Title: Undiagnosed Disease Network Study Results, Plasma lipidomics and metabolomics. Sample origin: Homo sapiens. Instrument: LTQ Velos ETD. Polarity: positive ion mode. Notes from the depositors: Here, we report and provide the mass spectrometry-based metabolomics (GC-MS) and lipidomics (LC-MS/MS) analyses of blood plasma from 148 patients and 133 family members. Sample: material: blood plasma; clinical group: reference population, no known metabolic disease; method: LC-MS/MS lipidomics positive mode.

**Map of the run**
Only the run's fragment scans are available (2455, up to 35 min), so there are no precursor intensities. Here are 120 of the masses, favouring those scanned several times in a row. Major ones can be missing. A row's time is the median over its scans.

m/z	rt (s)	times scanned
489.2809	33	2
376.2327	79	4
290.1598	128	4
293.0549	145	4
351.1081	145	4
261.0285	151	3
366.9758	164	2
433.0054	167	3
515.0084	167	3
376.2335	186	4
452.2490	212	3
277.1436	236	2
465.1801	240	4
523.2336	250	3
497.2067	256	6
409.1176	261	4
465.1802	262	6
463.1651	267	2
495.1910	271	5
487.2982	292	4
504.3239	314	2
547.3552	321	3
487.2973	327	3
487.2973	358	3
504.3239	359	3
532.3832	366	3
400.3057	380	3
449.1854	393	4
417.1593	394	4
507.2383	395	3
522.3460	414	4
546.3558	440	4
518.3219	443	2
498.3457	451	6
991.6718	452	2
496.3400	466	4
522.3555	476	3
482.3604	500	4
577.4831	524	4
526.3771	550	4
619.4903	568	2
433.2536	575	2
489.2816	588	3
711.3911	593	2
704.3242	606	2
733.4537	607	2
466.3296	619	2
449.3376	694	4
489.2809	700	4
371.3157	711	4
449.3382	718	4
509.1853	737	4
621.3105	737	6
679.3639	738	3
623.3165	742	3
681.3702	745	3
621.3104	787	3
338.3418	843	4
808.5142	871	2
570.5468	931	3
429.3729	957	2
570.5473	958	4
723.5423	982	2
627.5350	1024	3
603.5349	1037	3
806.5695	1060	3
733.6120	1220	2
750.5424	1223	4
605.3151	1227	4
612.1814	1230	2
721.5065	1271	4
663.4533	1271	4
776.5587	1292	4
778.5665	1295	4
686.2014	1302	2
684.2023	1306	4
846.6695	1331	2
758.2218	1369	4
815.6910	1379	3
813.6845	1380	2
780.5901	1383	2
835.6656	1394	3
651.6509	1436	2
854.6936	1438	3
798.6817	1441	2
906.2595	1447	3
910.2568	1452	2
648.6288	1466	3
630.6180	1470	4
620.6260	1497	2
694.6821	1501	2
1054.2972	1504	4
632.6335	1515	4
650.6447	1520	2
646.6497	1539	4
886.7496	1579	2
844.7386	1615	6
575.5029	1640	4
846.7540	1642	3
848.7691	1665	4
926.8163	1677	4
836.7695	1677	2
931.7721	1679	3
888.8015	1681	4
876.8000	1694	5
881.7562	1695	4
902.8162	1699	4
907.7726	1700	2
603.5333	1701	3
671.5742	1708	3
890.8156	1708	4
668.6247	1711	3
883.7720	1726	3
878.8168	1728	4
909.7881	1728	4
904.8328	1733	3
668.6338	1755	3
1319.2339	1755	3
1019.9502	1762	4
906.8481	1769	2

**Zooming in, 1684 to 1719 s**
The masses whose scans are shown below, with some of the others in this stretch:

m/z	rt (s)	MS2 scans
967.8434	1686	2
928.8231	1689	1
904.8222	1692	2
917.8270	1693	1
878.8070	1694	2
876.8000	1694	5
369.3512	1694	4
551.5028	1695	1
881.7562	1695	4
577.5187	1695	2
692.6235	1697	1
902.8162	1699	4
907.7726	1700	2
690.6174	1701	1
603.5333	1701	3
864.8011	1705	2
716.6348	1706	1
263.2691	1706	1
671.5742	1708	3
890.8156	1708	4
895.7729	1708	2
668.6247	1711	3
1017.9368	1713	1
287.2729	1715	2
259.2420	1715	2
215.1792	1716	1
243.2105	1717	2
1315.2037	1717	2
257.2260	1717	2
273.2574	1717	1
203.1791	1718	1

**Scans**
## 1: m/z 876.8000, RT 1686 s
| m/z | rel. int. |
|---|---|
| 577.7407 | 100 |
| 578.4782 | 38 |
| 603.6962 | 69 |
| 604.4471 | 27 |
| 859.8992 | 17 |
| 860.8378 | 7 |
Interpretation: Ion formula C55H106NO6+; adduct and structure open. This scan alone may not settle the call.

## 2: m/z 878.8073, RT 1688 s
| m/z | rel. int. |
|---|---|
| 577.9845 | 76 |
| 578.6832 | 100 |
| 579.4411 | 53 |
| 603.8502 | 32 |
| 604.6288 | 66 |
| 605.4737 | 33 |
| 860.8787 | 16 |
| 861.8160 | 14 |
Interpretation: Tentative composition C55H106NO6+. The selected precursor is its M+2 isotope peak.

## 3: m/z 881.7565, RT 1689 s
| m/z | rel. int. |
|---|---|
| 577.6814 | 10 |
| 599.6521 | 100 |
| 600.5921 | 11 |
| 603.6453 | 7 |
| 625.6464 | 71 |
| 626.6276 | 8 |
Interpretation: Ion formula C55H102NaO6+; adduct and structure open. This scan alone may not settle the call.

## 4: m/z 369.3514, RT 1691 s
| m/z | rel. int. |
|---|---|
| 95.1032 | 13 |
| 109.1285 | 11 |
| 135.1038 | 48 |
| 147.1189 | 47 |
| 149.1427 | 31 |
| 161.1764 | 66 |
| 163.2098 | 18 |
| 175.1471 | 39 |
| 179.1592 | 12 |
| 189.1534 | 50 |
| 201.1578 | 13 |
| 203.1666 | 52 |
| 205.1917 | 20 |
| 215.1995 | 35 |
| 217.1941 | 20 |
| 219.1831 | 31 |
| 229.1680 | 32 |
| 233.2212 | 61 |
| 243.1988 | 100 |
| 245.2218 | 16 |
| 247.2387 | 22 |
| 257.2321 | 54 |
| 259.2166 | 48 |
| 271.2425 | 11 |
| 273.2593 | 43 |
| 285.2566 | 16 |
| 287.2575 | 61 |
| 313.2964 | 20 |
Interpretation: Tentative composition C27H45+. Some main peaks are unassigned, so the spectrum may be mixed.

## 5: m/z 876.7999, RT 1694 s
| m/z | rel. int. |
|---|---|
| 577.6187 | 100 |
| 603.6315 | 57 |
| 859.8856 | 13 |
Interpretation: Tentative composition C55H106NO6+. Estimated probability 0.90. Class: Glycerolipids. This scan alone may not settle the call.

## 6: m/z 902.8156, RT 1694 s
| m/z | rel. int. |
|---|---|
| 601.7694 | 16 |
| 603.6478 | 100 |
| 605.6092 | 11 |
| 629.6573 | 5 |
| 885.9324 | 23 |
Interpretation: Ion formula C57H108NO6+; adduct and structure open. This scan alone may not settle the call.

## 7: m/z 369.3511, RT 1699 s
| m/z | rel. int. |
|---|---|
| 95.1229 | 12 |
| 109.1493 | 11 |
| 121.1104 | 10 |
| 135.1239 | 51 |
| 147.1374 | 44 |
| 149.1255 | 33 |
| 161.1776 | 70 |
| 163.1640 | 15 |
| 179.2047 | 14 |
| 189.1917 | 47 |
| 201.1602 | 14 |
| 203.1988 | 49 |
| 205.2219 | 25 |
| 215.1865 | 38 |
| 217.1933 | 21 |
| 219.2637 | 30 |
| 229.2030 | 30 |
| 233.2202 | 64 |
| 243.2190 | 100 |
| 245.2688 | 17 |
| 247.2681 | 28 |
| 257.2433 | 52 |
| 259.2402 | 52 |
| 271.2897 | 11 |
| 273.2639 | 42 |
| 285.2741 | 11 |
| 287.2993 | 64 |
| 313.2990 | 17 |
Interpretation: Ion formula C27H45+; adduct and structure open. This scan alone may not settle the call. Some main peaks are unassigned, so the spectrum may be mixed.

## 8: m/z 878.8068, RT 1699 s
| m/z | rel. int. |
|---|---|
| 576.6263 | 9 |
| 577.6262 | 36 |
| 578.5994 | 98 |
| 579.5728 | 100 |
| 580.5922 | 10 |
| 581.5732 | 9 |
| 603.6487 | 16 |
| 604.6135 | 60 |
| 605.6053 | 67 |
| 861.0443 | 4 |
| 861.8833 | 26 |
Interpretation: Tentative composition C55H106NO6+.

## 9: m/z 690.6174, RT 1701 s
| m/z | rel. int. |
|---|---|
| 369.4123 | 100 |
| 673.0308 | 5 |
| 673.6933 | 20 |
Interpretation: Tentative composition C47H80NO2+. This scan alone may not settle the call.

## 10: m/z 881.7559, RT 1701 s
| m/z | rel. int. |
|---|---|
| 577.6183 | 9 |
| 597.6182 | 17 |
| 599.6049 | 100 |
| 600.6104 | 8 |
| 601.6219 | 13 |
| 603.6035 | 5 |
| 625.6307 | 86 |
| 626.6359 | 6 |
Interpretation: Ion formula C55H102NaO6+; adduct and structure open. This scan alone may not settle the call.

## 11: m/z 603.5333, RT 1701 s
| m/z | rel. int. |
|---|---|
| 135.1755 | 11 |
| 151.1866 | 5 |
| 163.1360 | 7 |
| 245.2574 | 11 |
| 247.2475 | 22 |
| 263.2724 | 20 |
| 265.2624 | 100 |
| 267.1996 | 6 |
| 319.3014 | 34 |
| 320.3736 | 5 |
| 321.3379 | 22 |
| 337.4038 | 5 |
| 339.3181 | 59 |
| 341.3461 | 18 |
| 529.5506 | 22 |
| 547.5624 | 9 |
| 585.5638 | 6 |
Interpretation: Ion formula C39H71O4+; adduct and structure open. This scan alone may not settle the call.

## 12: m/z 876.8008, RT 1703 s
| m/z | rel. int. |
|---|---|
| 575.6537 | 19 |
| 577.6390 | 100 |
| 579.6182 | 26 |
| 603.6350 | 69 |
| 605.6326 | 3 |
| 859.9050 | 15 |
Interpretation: Ion formula C55H106NO6+; adduct and structure open. This scan alone may not settle the call.

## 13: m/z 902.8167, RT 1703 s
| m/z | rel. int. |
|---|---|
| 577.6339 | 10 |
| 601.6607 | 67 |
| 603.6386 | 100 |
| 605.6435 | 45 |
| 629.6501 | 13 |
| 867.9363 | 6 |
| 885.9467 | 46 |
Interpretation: Ion formula C57H108NO6+; adduct and structure open.

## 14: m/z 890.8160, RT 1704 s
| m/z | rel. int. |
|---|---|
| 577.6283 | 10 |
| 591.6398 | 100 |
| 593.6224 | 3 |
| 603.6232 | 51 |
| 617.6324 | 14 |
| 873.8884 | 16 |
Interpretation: Ion formula C56H108NO6+; adduct and structure open. This scan alone may not settle the call.

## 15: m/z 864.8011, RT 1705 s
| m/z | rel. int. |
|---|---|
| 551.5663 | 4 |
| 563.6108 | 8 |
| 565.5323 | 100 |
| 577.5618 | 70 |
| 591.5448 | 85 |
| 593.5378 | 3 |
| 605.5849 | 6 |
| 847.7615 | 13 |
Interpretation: Tentative composition C54H106NO6+.

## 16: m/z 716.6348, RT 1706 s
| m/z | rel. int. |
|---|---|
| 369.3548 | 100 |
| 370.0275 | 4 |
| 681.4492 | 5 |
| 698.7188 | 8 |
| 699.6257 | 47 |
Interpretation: Tentative composition C49H82NO2+. This scan alone may not settle the call.

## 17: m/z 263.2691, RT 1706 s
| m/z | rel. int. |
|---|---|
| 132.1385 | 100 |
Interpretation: Tentative composition C14H35N2O2+. Estimated probability 0.74.

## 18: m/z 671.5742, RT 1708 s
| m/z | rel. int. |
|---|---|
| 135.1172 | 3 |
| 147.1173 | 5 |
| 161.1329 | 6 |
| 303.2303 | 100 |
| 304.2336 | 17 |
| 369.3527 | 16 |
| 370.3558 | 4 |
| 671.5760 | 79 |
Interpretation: Tentatively the lipid CE 18:2 (C45H76O2, [M+Na]+). Estimated probability 0.57.

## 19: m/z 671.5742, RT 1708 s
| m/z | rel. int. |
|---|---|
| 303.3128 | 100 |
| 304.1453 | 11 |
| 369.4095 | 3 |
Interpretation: Ion formula C45H76NaO2+; adduct and structure open. This scan alone may not settle the call. Some main peaks are unassigned, so the spectrum may be mixed.

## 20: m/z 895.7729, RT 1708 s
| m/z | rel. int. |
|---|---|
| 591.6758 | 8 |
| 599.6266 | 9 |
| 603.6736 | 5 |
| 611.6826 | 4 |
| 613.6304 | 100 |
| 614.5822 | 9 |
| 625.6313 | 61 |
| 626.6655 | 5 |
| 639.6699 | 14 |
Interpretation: Likely formula C56H104O6 ([M+Na]+, ion C56H104NaO6+). Estimated probability 0.92. Class: Glycerolipids. This scan alone may not settle the call.

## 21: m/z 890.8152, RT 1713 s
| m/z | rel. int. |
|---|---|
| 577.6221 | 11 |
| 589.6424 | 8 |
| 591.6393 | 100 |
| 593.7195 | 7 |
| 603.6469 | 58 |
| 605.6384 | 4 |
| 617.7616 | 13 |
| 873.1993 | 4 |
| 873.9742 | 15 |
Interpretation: Comes out with scan 20, and together they fit one molecule, C56H104O6, as [M+Na]+ there and [M+NH4]+ here. The ion is then C56H108NO6+.

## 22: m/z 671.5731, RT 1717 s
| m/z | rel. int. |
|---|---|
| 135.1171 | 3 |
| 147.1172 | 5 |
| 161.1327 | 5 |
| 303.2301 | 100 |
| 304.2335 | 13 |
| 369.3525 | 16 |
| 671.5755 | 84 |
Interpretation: Tentatively the lipid CE 18:2 (C45H76O2, [M+Na]+). Estimated probability 0.57.

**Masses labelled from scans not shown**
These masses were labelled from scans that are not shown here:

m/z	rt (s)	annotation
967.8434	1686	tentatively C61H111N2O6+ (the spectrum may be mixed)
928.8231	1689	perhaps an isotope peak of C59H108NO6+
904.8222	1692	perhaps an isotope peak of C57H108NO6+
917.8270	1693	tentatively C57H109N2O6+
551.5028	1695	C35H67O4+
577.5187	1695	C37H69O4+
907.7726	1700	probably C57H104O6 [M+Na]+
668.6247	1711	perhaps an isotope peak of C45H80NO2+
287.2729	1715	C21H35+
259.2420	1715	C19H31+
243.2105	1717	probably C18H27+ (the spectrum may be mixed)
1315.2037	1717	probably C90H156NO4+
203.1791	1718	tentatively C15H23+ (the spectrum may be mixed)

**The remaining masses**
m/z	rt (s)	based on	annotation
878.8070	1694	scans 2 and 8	perhaps an isotope peak of C55H106NO6+
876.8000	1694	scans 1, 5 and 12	probably C55H106NO6+
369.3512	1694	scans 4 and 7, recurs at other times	tentatively C27H45+ (the spectrum may be mixed) (perhaps background, or a peak's tail)
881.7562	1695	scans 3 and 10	probably C55H102NaO6+
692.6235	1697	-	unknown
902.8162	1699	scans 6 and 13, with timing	probably [M+NH4]+ of the molecule that gives 907.7726 (C57H104O6)
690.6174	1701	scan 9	tentatively C47H80NO2+
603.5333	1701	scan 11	probably C39H71O4+
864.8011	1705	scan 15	tentatively C54H106NO6+
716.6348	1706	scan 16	tentatively C49H82NO2+
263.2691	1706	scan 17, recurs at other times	tentatively C14H35N2O2+ (perhaps background, or a peak's tail)
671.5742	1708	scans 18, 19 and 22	tentatively CE 18:2, C45H76O2 [M+Na]+
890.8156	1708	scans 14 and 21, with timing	probably [M+NH4]+ of the molecule that gives 895.7729 (C56H104O6)
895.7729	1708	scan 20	probably C56H104O6 [M+Na]+
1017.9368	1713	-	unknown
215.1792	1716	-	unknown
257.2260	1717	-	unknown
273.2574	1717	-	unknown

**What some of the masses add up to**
- At 1700 s, 2 masses probably come from one molecule, C57H104O6: 907.7726 [M+Na]+ and 902.8162 [M+NH4]+.
- At 1708 s, 2 masses probably come from one molecule, C56H104O6: 895.7729 [M+Na]+ and 890.8156 [M+NH4]+.